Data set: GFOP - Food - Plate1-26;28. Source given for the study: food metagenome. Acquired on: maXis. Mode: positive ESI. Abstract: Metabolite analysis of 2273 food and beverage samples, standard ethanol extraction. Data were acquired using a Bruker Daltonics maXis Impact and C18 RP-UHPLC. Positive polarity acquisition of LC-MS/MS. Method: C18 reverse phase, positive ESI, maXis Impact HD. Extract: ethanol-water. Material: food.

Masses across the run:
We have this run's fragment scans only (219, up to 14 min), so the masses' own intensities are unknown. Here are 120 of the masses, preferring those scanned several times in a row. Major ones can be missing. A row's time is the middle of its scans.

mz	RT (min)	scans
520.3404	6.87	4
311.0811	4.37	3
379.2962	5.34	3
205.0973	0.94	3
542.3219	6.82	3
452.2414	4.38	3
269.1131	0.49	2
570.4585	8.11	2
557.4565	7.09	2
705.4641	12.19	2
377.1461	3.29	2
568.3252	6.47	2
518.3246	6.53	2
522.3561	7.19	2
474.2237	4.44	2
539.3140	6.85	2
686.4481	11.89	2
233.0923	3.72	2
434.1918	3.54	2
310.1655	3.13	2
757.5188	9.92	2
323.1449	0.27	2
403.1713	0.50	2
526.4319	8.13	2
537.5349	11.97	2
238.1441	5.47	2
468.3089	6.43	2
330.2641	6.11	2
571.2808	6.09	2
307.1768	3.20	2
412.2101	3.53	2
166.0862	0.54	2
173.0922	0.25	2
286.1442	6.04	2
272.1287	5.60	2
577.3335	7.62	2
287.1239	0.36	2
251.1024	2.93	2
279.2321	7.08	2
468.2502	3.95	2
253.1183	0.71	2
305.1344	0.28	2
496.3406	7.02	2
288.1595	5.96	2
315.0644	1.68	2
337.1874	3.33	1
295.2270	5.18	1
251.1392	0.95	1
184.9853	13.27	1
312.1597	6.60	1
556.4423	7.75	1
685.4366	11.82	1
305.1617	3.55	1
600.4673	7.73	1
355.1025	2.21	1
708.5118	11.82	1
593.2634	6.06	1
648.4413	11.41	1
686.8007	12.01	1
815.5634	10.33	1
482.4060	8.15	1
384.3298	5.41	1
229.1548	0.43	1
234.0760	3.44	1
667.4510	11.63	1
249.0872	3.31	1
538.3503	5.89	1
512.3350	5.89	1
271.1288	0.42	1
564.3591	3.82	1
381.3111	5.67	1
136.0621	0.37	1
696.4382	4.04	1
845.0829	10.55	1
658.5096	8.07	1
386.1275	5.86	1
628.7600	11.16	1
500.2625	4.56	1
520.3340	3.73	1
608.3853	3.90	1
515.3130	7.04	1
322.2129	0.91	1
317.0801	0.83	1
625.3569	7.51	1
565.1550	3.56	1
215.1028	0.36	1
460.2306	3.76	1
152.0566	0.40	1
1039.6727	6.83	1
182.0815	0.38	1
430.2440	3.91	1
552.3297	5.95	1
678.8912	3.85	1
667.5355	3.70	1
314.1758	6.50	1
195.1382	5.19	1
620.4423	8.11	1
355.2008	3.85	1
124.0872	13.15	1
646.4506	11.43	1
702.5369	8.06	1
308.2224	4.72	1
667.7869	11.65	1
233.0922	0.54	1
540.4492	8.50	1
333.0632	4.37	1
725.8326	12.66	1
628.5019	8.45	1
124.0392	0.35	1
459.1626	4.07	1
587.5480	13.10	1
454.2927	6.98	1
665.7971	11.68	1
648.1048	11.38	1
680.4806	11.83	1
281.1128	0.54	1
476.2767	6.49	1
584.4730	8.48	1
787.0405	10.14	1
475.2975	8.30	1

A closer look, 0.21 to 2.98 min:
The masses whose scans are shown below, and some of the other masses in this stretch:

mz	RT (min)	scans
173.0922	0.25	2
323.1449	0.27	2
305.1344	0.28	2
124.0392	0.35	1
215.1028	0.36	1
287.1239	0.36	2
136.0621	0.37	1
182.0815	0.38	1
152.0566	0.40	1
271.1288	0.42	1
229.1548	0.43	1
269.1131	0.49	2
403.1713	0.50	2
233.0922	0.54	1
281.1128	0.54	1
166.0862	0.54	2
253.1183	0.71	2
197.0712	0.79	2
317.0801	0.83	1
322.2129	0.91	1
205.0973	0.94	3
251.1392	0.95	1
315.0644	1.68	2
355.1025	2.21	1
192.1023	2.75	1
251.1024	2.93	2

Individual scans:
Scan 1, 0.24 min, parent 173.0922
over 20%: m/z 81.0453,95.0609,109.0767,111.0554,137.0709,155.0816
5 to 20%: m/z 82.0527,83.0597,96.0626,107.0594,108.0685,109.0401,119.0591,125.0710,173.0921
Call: Tentatively 4-(1H-imidazol-5-yl)butane-1,2,3-triol, OCC(O)C(O)Cc1cnc[nH]1 (C7H12N2O3, [M+H]+).
Peak formulas, by exact mass:
  m/z 81.0453 C4H5N2+ (loss of C3H8O3)
  m/z 83.0597 C4H7N2+ (loss of C3H6O3)
  m/z 95.0609 C5H7N2+ (loss of C2H6O3)
  m/z 109.0401 C5H5N2O+
  m/z 109.0767 C6H9N2+ (loss of CH2O2 + H2O)
  m/z 111.0554 C5H7N2O+ (loss of C2H6O2)
  m/z 125.0710 C6H9N2O+ (loss of CH4O2)
  m/z 137.0709 C7H9N2O+ (loss of 2 H2O)
  m/z 155.0816 C7H11N2O2+ (loss of H2O)
  m/z 173.0921 C7H13N2O3+ (precursor)
Chance of each structure for C7H12N2O3 [M+H]+:
  4-(1H-imidazol-5-yl)butane-1,2,3-triol, OCC(O)C(O)Cc1cnc[nH]1 0.63
  something else 0.37

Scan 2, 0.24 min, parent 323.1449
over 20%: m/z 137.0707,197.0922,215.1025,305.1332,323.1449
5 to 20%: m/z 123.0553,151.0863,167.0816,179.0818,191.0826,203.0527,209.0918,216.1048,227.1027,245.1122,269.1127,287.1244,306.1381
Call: C12H23N2O8+; most likely C12H22N2O8 as [M+H]+. No structure assigned.
Peak formulas, by exact mass:
  m/z 123.0553 C6H7N2O+
  m/z 137.0707 C7H9N2O+
  m/z 151.0863 C8H11N2O+
  m/z 167.0816 C8H11N2O2+
  m/z 179.0818 C9H11N2O2+
  m/z 191.0826 C10H11N2O2+
  m/z 197.0922 C9H13N2O3+
  m/z 209.0918 C10H13N2O3+
  m/z 215.1025 C9H15N2O4+ (loss of C3H8O4)
  m/z 227.1027 C10H15N2O4+
  m/z 269.1127 C12H17N2O5+ (loss of 3 H2O)
  m/z 287.1244 C12H19N2O6+ (loss of 2 H2O)
  m/z 323.1449 C12H23N2O8+ (precursor)

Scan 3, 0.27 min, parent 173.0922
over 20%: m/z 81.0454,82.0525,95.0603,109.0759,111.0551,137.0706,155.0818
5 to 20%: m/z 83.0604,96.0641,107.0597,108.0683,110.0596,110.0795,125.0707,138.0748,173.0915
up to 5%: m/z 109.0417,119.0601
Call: Tentatively 4-(1H-imidazol-5-yl)butane-1,2,3-triol, OCC(O)C(O)Cc1cnc[nH]1 (C7H12N2O3, [M+H]+).
Peak formulas, by exact mass:
  m/z 81.0454 C4H5N2+ (loss of C3H8O3)
  m/z 83.0604 C4H7N2+ (loss of C3H6O3)
  m/z 95.0603 C5H7N2+ (loss of C2H6O3)
  m/z 107.0597 C6H7N2+
  m/z 108.0683 C6H8N2+•
  m/z 109.0759 C6H9N2+ (loss of CH2O2 + H2O)
  m/z 110.0596 C6H8NO+ (loss of CH5NO2)
  m/z 111.0551 C5H7N2O+ (loss of C2H6O2)
  m/z 119.0601 C7H7N2+ (loss of 3 H2O)
  m/z 125.0707 C6H9N2O+ (loss of CH4O2)
  m/z 137.0706 C7H9N2O+ (loss of 2 H2O)
  m/z 155.0818 C7H11N2O2+ (loss of H2O)
  m/z 173.0915 C7H13N2O3+ (precursor)
Chance of each structure for C7H12N2O3 [M+H]+:
  4-(1H-imidazol-5-yl)butane-1,2,3-triol, OCC(O)C(O)Cc1cnc[nH]1 0.63
  something else 0.37

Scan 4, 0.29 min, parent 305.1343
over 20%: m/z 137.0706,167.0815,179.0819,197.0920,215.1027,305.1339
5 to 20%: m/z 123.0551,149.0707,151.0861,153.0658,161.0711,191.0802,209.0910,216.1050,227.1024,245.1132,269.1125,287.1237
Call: Comes out with scan 2, and the two masses fit one molecule, C12H22N2O8, as [M+H]+ there and [M+H-H2O]+ here. So this ion is probably C12H21N2O7+.
Peak formulas, by exact mass:
  m/z 123.0551 C6H7N2O+ (loss of C6H14O6)
  m/z 137.0706 C7H9N2O+ (loss of C5H12O6)
  m/z 149.0707 C8H9N2O+
  m/z 151.0861 C8H11N2O+ (loss of C4H10O6)
  m/z 153.0658 C7H9N2O2+ (loss of C5H12O5)
  m/z 161.0711 C9H9N2O+
  m/z 167.0815 C8H11N2O2+ (loss of C4H10O5)
  m/z 179.0819 C9H11N2O2+
  m/z 197.0920 C9H13N2O3+ (loss of C3H8O4)
  m/z 215.1027 C9H15N2O4+ (loss of C3H6O3)
  m/z 227.1024 C10H15N2O4+ (loss of C2H6O3)
  m/z 245.1132 C10H17N2O5+ (loss of C2H4O2)
  m/z 269.1125 C12H17N2O5+ (loss of 2 H2O)
  m/z 287.1237 C12H19N2O6+ (loss of H2O)
  m/z 305.1339 C12H21N2O7+ (precursor)

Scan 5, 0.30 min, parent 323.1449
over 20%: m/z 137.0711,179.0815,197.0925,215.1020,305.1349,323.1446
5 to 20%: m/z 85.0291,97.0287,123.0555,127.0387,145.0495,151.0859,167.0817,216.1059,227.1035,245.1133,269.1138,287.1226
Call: C12H23N2O8+; most likely C12H22N2O8 as [M+H]+. No structure assigned.
Peak formulas, by exact mass:
  m/z 85.0291 C4H5O2+
  m/z 97.0287 C5H5O2+
  m/z 123.0555 C6H7N2O+
  m/z 127.0387 C6H7O3+ (loss of C6H16N2O5)
  m/z 137.0711 C7H9N2O+
  m/z 145.0495 C6H9O4+ (loss of C6H14N2O4)
  m/z 151.0859 C8H11N2O+
  m/z 167.0817 C8H11N2O2+
  m/z 179.0815 C9H11N2O2+
  m/z 197.0925 C9H13N2O3+
  m/z 215.1020 C9H15N2O4+ (loss of C3H8O4)
  m/z 227.1035 C10H15N2O4+
  m/z 245.1133 C10H17N2O5+ (loss of C2H6O3)
  m/z 269.1138 C12H17N2O5+ (loss of 3 H2O)
  m/z 305.1349 C12H21N2O7+ (loss of H2O)
  m/z 323.1446 C12H23N2O8+ (precursor)

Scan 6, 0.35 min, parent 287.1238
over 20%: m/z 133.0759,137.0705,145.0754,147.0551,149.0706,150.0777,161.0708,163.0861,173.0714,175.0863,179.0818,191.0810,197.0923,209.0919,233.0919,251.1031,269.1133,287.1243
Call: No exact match. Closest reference: Deoxyfructosazine, OCC(O)C(O)Cc1cnc(C(O)C(O)C(O)CO)cn1 ([M+H]+ 305.1343), shifted by -18.0106 (-H2O). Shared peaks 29, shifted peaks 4. Ion formula C12H19N2O6+. Reads as water lost: an anhydro form, or an in-source dehydration ion of the same compound. Treat the relationship as a lead only.
Peak formulas, by exact mass:
  m/z 133.0759 C8H9N2+ (loss of C4H10O6)
  m/z 137.0705 C7H9N2O+ (loss of C5H10O5)
  m/z 145.0754 C9H9N2+
  m/z 147.0551 C8H7N2O+
  m/z 149.0706 C8H9N2O+ (loss of C4H10O5)
  m/z 161.0708 C9H9N2O+
  m/z 163.0861 C9H11N2O+ (loss of C3H8O5)
  m/z 173.0714 C10H9N2O+
  m/z 175.0863 C10H11N2O+
  m/z 179.0818 C9H11N2O2+ (loss of C3H8O4)
  m/z 191.0810 C10H11N2O2+
  m/z 197.0923 C9H13N2O3+ (loss of C3H6O3)
  m/z 209.0919 C10H13N2O3+ (loss of C2H6O3)
  m/z 233.0919 C12H13N2O3+ (loss of 3 H2O)
  m/z 251.1031 C12H15N2O4+ (loss of 2 H2O)
  m/z 269.1133 C12H17N2O5+ (loss of H2O)
  m/z 287.1243 C12H19N2O6+ (precursor)

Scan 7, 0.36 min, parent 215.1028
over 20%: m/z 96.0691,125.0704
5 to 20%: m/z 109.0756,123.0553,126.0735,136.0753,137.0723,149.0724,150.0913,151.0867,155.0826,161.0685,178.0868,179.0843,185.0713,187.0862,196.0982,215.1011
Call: C9H15N2O4+; most likely C9H14N2O4 as [M+H]+. No structure assigned.
Peak formulas, by exact mass:
  m/z 109.0756 C6H9N2+ (loss of C3H6O4)
  m/z 123.0553 C6H7N2O+ (loss of C3H8O3)
  m/z 125.0704 C6H9N2O+ (loss of C3H6O3)
  m/z 136.0753 C8H10NO+ (loss of CH5NO3)
  m/z 151.0867 C8H11N2O+ (loss of CH2O2 + H2O)
  m/z 155.0826 C7H11N2O2+ (loss of C2H4O2)
  m/z 215.1011 C9H15N2O4+ (precursor)

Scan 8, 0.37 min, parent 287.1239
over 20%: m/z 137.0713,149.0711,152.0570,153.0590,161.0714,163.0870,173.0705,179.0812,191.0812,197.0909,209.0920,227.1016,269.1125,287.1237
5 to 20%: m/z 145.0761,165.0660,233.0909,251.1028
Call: C12H19N2O6+; most likely C12H18N2O6 as [M+H]+. No structure assigned. Class: Diazines.
Peak formulas, by exact mass:
  m/z 137.0713 C7H9N2O+ (loss of C5H10O5)
  m/z 145.0761 C9H9N2+
  m/z 149.0711 C8H9N2O+ (loss of C4H10O5)
  m/z 161.0714 C9H9N2O+
  m/z 163.0870 C9H11N2O+ (loss of C3H8O5)
  m/z 165.0660 C8H9N2O2+ (loss of C4H10O4)
  m/z 173.0705 C10H9N2O+
  m/z 179.0812 C9H11N2O2+ (loss of C3H8O4)
  m/z 191.0812 C10H11N2O2+
  m/z 209.0920 C10H13N2O3+ (loss of C2H6O3)
  m/z 251.1028 C12H15N2O4+ (loss of 2 H2O)
  m/z 269.1125 C12H17N2O5+ (loss of H2O)
  m/z 287.1237 C12H19N2O6+ (precursor)
Chance of each structure:
  OCC(O)C=Cc1cnc(C(O)C(O)C(O)CO)cn1 as [M+H]+ 0.11
  Deoxyfructosazine, OCC(O)C(O)Cc1cnc(C(O)C(O)C(O)CO)cn1 as [M+H-H2O]+ 0.07
  OCC(O)C(O)C(O)c1cnc(CC=CC(O)O)cn1 as [M+H]+ 0.06
  OC=CC(O)Cc1cnc(C(O)C(O)C(O)CO)cn1 as [M+H]+ 0.04
  something else 0.72

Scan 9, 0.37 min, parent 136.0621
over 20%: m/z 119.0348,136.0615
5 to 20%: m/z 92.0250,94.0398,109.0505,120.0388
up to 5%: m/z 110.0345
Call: Composition C5H6N5+; not identified further.
Peak formulas, by exact mass:
  m/z 92.0250 C4H2N3+ (loss of CH4N2)
  m/z 94.0398 C4H4N3+ (loss of CH2N2)
  m/z 109.0505 C4H5N4+ (loss of HCN)
  m/z 119.0348 C5H3N4+ (loss of NH3)
  m/z 136.0615 C5H6N5+ (precursor)

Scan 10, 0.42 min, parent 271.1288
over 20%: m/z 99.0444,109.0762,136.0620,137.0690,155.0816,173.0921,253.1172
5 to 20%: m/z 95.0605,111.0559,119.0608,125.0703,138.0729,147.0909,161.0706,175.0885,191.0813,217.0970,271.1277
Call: Losses from the precursor: H2O to 253.1172, C6H10O5 to 109.0762. By mass alone: 173.0921 C7H13N2O3+, 155.0816 C7H11N2O2+, 136.0620 C5H6N5+, 119.0608 C7H7N2+, 111.0559 C5H7N2O+, 109.0762 C6H9N2+, 99.0444 C5H7O2+, 95.0605 C5H7N2+.

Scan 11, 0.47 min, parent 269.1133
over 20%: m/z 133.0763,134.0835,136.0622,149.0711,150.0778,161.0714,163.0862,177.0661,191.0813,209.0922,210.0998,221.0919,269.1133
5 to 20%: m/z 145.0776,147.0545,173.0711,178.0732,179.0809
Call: Composition C12H17N2O5+; not identified further.
Peak formulas, by exact mass:
  m/z 133.0763 C8H9N2+ (loss of C4H8O5)
  m/z 134.0835 C8H10N2+•
  m/z 147.0545 C8H7N2O+ (loss of C4H10O4)
  m/z 149.0711 C8H9N2O+ (loss of C4H8O4)
  m/z 161.0714 C9H9N2O+ (loss of C3H8O4)
  m/z 163.0862 C9H11N2O+ (loss of C3H6O4)
  m/z 173.0711 C10H9N2O+
  m/z 177.0661 C9H9N2O2+ (loss of C3H8O3)
  m/z 178.0732 C9H10N2O2+•
  m/z 179.0809 C9H11N2O2+ (loss of C3H6O3)
  m/z 191.0813 C10H11N2O2+ (loss of C2H6O3)
  m/z 209.0922 C10H13N2O3+ (loss of C2H4O2)
  m/z 210.0998 C10H14N2O3+•
  m/z 221.0919 C11H13N2O3+ (loss of CH4O2)
  m/z 269.1133 C12H17N2O5+ (precursor)

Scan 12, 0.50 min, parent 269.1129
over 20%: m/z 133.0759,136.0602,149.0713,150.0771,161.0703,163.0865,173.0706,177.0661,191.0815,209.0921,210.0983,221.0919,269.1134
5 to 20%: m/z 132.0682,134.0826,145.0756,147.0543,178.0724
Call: C12H17N2O5+; most likely C12H16N2O5 as [M+H]+. No structure assigned.
Peak formulas, by exact mass:
  m/z 132.0682 C8H8N2+•
  m/z 133.0759 C8H9N2+ (loss of C4H8O5)
  m/z 136.0602 C4H10NO4+ (loss of C8H7NO)
  m/z 145.0756 C9H9N2+ (loss of C3H8O5)
  m/z 149.0713 C8H9N2O+ (loss of C4H8O4)
  m/z 161.0703 C9H9N2O+ (loss of C3H8O4)
  m/z 163.0865 C9H11N2O+ (loss of C3H6O4)
  m/z 173.0706 C10H9N2O+
  m/z 177.0661 C9H9N2O2+ (loss of C3H8O3)
  m/z 191.0815 C10H11N2O2+ (loss of C2H6O3)
  m/z 209.0921 C10H13N2O3+ (loss of C2H4O2)
  m/z 221.0919 C11H13N2O3+ (loss of CH4O2)
  m/z 269.1134 C12H17N2O5+ (precursor)
Chance of each structure for C12H16N2O5 [M+H]+:
  OCC1Cc2nc3c(nc2CO1)COC(CO)C3O (in silico) 0.06
  OCC1Cc2nc3c(nc2CO1)C(O)C(CO)OC3 (in silico) 0.04
  OCC1OCCc2nc3c(nc21)COC(CO)C3O (in silico) 0.03
  something else 0.87

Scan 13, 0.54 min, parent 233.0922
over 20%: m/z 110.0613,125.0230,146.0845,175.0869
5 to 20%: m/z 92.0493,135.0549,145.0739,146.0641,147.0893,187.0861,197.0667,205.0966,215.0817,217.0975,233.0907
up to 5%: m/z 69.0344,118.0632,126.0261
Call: C12H13N2O3+; most likely C12H12N2O3 as [M+H]+. No structure assigned.
Peak formulas, by exact mass:
  m/z 69.0344 C4H5O+ (loss of C8H8N2O2)
  m/z 92.0493 C6H6N+ (loss of C6H7NO3)
  m/z 125.0230 C6H5O3+ (loss of C6H8N2)
  m/z 135.0549 C7H7N2O+ (loss of C5H6O2)
  m/z 146.0845 C9H10N2+•
  m/z 175.0869 C10H11N2O+ (loss of C2H2O2)
  m/z 187.0861 C11H11N2O+ (loss of CH2O2)
  m/z 205.0966 C11H13N2O2+ (loss of CO)
  m/z 215.0817 C12H11N2O2+ (loss of H2O)
  m/z 233.0907 C12H13N2O3+ (precursor)

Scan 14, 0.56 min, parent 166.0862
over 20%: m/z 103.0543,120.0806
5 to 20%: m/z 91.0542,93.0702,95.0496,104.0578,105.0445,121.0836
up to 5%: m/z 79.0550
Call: C9H11NO2, seen as [M+H]+. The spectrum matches Phenylalanine, NC(Cc1ccccc1)C(=O)O (MSI level 2). A positional isomer or stereoisomer could give the same spectrum.
Peak formulas, by exact mass:
  m/z 79.0550 C6H7+ (piece *c1ccccc1)
  m/z 91.0542 C7H7+ benzyl/tropylium
  m/z 93.0702 C7H9+ (piece *Cc1ccccc1)
  m/z 95.0496 C6H7O+ (loss of C3H5NO)
  m/z 103.0543 C8H7+ (loss of CH5NO2)
  m/z 120.0806 C8H10N+ phenylalanine immonium

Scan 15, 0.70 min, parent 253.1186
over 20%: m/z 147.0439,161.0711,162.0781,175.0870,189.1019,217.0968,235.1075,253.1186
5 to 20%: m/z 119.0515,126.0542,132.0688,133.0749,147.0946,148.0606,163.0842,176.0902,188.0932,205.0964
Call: C12H17N2O4+; most likely C12H16N2O4 as [M+H]+. No structure assigned.
Peak formulas, by exact mass:
  m/z 126.0542 C6H8NO2+ (loss of C6H9NO2)
  m/z 147.0439 C9H7O2+ (loss of C3H10N2O2)
  m/z 148.0606 C5H10NO4+ (loss of C7H7N)
  m/z 161.0711 C9H9N2O+ (loss of C3H8O3)
  m/z 162.0781 C9H10N2O+•
  m/z 175.0870 C10H11N2O+ (loss of C2H6O3)
  m/z 189.1019 C11H13N2O+ (loss of CH2O2 + H2O)
  m/z 205.0964 C11H13N2O2+ (loss of CH4O2)
  m/z 217.0968 C12H13N2O2+ (loss of 2 H2O)
  m/z 235.1075 C12H15N2O3+ (loss of H2O)
  m/z 253.1186 C12H17N2O4+ (precursor)
Chance of each structure for C12H16N2O4 [M+H]+:
  1-(6-methyl-1H-benzimidazol-2-yl)butane-1,2,3,4-tetrol, Cc1ccc2nc(C(O)C(O)C(O)CO)[nH]c2c1 0.13
  something else 0.87

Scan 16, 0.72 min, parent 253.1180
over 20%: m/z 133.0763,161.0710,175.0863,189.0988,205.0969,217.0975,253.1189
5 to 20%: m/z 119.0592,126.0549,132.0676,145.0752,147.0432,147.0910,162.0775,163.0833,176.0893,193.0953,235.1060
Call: C12H17N2O4+; most likely C12H16N2O4 as [M+H]+. No structure assigned.
Peak formulas, by exact mass:
  m/z 126.0549 C6H8NO2+ (loss of C6H9NO2)
  m/z 132.0676 C8H8N2+•
  m/z 133.0763 C8H9N2+ (loss of C4H8O4)
  m/z 145.0752 C9H9N2+ (loss of C3H8O4)
  m/z 147.0432 C9H7O2+ (loss of C3H10N2O2)
  m/z 147.0910 C9H11N2+ (loss of C3H6O4)
  m/z 161.0710 C9H9N2O+ (loss of C3H8O3)
  m/z 175.0863 C10H11N2O+ (loss of C2H6O3)
  m/z 205.0969 C11H13N2O2+ (loss of CH4O2)
  m/z 217.0975 C12H13N2O2+ (loss of 2 H2O)
  m/z 253.1189 C12H17N2O4+ (precursor)
Chance of each structure for C12H16N2O4 [M+H]+:
  1-(6-methyl-1H-benzimidazol-2-yl)butane-1,2,3,4-tetrol, Cc1ccc2nc(C(O)C(O)C(O)CO)[nH]c2c1 0.13
  something else 0.87

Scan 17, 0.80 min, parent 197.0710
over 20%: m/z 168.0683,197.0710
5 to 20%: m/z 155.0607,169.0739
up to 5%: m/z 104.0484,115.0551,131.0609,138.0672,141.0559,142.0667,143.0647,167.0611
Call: C12H9N2O+; most likely C12H8N2O as [M+H]+. No structure assigned.
Peak formulas, by exact mass:
  m/z 115.0551 C9H7+ (loss of C3H2N2O)
  m/z 131.0609 C8H7N2+ (loss of C4H2O)
  m/z 155.0607 C10H7N2+ (loss of C2H2O)
  m/z 167.0611 C11H7N2+ (loss of CH2O)
  m/z 168.0683 C11H8N2+•
  m/z 197.0710 C12H9N2O+ (precursor)
Chance of each structure for C12H8N2O [M+H]+:
  2-Phenazinol, O=c1ccc2nc3ccccc3[nH]c-2c1 0.17
  1-methyl-2,9-dihydropyrido[3,4-b]indol-7-one, Cc1nccc2c1=NC1=CC(=O)C=CC=21 0.14
  something else 0.69

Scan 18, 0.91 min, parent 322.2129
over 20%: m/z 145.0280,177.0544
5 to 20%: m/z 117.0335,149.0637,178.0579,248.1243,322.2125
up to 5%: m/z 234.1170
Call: C17H28N3O3+; most likely C17H27N3O3 as [M+H]+. No structure assigned.
Peak formulas, by exact mass:
  m/z 117.0335 C8H5O+
  m/z 145.0280 C9H5O2+
  m/z 177.0544 C10H9O3+ (loss of C7H19N3)
  m/z 322.2125 C17H28N3O3+ (precursor)

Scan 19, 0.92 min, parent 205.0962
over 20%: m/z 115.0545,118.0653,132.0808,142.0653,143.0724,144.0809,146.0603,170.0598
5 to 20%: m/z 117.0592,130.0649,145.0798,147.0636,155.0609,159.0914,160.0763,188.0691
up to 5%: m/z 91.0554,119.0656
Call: Likely Tryptophan, NC(Cc1c[nH]c2ccccc12)C(=O)O (C11H12N2O2, [M+H]+). Class: Indoles and derivatives.
Peak formulas, by exact mass:
  m/z 115.0545 C9H7+ (loss of C2H6N2O2)
  m/z 118.0653 C8H8N+ (piece *c1c[nH]c2ccccc12)
  m/z 130.0649 C9H8N+ indolylmethyl (quinolinium)
  m/z 132.0808 C9H10N+ (piece *Cc1c[nH]c2ccccc12)
  m/z 142.0653 C10H8N+ (loss of CH5NO2)
  m/z 143.0724 C10H9N+•
  m/z 144.0809 C10H10N+ (loss of CH3NO2)
  m/z 146.0603 C9H8NO+ (loss of C2H5NO)
  m/z 155.0609 C10H7N2+
  m/z 159.0914 C10H11N2+ tryptophan immonium
  m/z 160.0763 C10H10NO+ (loss of CH3NO)
  m/z 170.0598 C11H8NO+ (loss of H2O + NH3)
Chance of each structure for C11H12N2O2 [M+H]+:
  Tryptophan, NC(Cc1c[nH]c2ccccc12)C(=O)O 0.72
  something else 0.28

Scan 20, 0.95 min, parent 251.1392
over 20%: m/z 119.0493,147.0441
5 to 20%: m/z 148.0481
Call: Composition C13H19N2O3+; not identified further. Class: Cinnamic acids and derivatives.
Peak formulas, by exact mass:
  m/z 119.0493 C8H7O+ (loss of C5H12N2O2)
  m/z 147.0441 C9H7O2+ (loss of C4H12N2O)
Chance of each structure for C13H18N2O3 [M+H]+:
  NCCCCN(O)C(=O)C=Cc1ccc(O)cc1 0.06
  1-Coumaroyl-2-hydroxyputrescine, NCCC(O)CNC(=O)C=Cc1ccc(O)cc1 0.06
  something else 0.88

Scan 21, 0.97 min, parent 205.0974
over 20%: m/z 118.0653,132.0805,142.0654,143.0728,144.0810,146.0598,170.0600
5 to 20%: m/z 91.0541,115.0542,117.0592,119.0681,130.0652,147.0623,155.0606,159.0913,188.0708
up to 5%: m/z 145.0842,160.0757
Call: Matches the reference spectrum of Tryptophan. Formula C11H12N2O2, ion [M+H]+, structure NC(Cc1c[nH]c2ccccc12)C(=O)O. A positional isomer or stereoisomer could give the same spectrum.
Peak formulas, by exact mass:
  m/z 91.0541 C7H7+ (loss of C4H6N2O2)
  m/z 115.0542 C9H7+ (loss of C2H6N2O2)
  m/z 118.0653 C8H8N+ (piece *c1c[nH]c2ccccc12)
  m/z 130.0652 C9H8N+ indolylmethyl (quinolinium)
  m/z 132.0805 C9H10N+ (piece *Cc1c[nH]c2ccccc12)
  m/z 142.0654 C10H8N+ (loss of CH5NO2)
  m/z 143.0728 C10H9N+•
  m/z 144.0810 C10H10N+ (loss of CH3NO2)
  m/z 146.0598 C9H8NO+ (loss of C2H5NO)
  m/z 159.0913 C10H11N2+ tryptophan immonium
  m/z 170.0600 C11H8NO+ (loss of H2O + NH3)
  m/z 188.0708 C11H10NO2+ (loss of NH3)

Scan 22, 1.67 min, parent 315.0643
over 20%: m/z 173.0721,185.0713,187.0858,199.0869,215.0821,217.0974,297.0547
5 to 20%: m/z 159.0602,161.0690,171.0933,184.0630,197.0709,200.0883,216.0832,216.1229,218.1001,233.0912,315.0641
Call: Tentative composition C12H15N2O6S+.
Peak formulas, by exact mass:
  m/z 184.0630 C11H8N2O+•
  m/z 185.0713 C11H9N2O+
  m/z 187.0858 C11H11N2O+ (loss of CH4O5S)
  m/z 215.0821 C12H11N2O2+
  m/z 217.0974 C12H13N2O2+ (loss of H2O4S)
  m/z 297.0547 C12H13N2O5S+ (loss of H2O)
  m/z 315.0641 C12H15N2O6S+ (precursor)

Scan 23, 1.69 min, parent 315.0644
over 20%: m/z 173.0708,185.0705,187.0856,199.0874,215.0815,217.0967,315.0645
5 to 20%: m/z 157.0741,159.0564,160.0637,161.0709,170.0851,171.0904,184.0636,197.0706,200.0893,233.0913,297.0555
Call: Tentative composition C12H15N2O6S+.

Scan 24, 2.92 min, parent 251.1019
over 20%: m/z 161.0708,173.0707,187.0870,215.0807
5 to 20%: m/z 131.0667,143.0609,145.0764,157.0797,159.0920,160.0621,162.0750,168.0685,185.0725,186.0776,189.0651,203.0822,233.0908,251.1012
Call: C12H15N2O4+; most likely C12H14N2O4 as [M+H]+. No structure assigned.
Peak formulas, by exact mass:
  m/z 143.0609 C9H7N2+ (loss of C3H8O4)
  m/z 145.0764 C9H9N2+ (loss of C3H6O4)
  m/z 159.0920 C10H11N2+ (loss of C2H4O4)
  m/z 161.0708 C9H9N2O+ (loss of C3H6O3)
  m/z 173.0707 C10H9N2O+ (loss of C2H6O3)
  m/z 187.0870 C11H11N2O+ (loss of CH2O2 + H2O)
  m/z 189.0651 C10H9N2O2+ (loss of C2H6O2)
  m/z 203.0822 C11H11N2O2+ (loss of CH4O2)
  m/z 215.0807 C12H11N2O2+ (loss of 2 H2O)
  m/z 251.1012 C12H15N2O4+ (precursor)
Chance of each structure for C12H14N2O4 [M+H]+:
  2-(furan-2-yl)-5-(2S,3S,4-trihydroxybutyl)pyrazine, OCC(O)C(O)Cc1cnc(-c2ccco2)cn1 0.19
  OCC(O)C(O)C(O)c1cnc2ccccc2n1 0.12
  2-(furan-2-yl)-6-(2S,3S,4-trihydroxybutyl)pyrazine, OCC(O)C(O)Cc1cncc(-c2ccco2)n1 0.09
  something else 0.60

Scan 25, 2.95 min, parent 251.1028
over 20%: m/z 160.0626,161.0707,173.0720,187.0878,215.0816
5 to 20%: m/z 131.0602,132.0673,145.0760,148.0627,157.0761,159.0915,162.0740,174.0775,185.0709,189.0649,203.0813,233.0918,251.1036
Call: C12H15N2O4+; most likely C12H14N2O4 as [M+H]+. No structure assigned.
Peak formulas, by exact mass:
  m/z 131.0602 C8H7N2+ (loss of C4H8O4)
  m/z 145.0760 C9H9N2+ (loss of C3H6O4)
  m/z 157.0761 C10H9N2+ (loss of C2H6O4)
  m/z 159.0915 C10H11N2+ (loss of C2H4O4)
  m/z 160.0626 C9H8N2O+•
  m/z 161.0707 C9H9N2O+ (loss of C3H6O3)
  m/z 173.0720 C10H9N2O+ (loss of C2H6O3)
  m/z 185.0709 C11H9N2O+
  m/z 203.0813 C11H11N2O2+ (loss of CH4O2)
  m/z 215.0816 C12H11N2O2+ (loss of 2 H2O)
  m/z 233.0918 C12H13N2O3+ (loss of H2O)
  m/z 251.1036 C12H15N2O4+ (precursor)
Chance of each structure for C12H14N2O4 [M+H]+:
  2-(furan-2-yl)-5-(2S,3S,4-trihydroxybutyl)pyrazine, OCC(O)C(O)Cc1cnc(-c2ccco2)cn1 0.19
  OCC(O)C(O)C(O)c1cnc2ccccc2n1 0.12
  2-(furan-2-yl)-6-(2S,3S,4-trihydroxybutyl)pyrazine, OCC(O)C(O)Cc1cncc(-c2ccco2)n1 0.09
  something else 0.60

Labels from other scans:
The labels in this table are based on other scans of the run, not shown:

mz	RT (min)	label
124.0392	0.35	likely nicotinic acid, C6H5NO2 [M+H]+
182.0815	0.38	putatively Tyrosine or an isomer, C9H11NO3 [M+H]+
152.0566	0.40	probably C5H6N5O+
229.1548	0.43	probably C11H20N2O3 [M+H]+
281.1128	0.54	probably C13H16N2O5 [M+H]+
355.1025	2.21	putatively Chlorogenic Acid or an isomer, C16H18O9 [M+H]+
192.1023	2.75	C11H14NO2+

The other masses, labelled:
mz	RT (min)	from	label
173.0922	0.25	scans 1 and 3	tentatively 4-(1H-imidazol-5-yl)butane-1,2,3-triol, C7H12N2O3 [M+H]+
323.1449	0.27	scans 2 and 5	probably C12H22N2O8 [M+H]+
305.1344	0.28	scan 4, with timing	probably [M+H-H2O]+ of the molecule that gives 323.1449 (C12H22N2O8)
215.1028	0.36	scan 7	probably C9H14N2O4 [M+H]+
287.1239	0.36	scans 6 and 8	probably C12H18N2O6 [M+H]+
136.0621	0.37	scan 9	C5H6N5+
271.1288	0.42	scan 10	unknown
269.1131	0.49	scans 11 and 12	probably C12H16N2O5 [M+H]+
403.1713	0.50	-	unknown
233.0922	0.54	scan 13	probably C12H12N2O3 [M+H]+
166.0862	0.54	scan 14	putatively Phenylalanine, C9H11NO2 [M+H]+
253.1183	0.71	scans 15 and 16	probably C12H16N2O4 [M+H]+
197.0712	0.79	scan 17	probably C12H8N2O [M+H]+
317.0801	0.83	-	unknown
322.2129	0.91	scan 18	probably C17H27N3O3 [M+H]+
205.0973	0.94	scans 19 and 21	likely Tryptophan, C11H12N2O2 [M+H]+
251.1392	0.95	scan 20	C13H19N2O3+
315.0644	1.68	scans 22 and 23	tentatively C12H15N2O6S+
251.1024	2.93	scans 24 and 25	probably C12H14N2O4 [M+H]+

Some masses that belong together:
- At 0.27 min, 2 masses probably come from one molecule, C12H22N2O8: 323.1449 [M+H]+ and 305.1344 [M+H-H2O]+.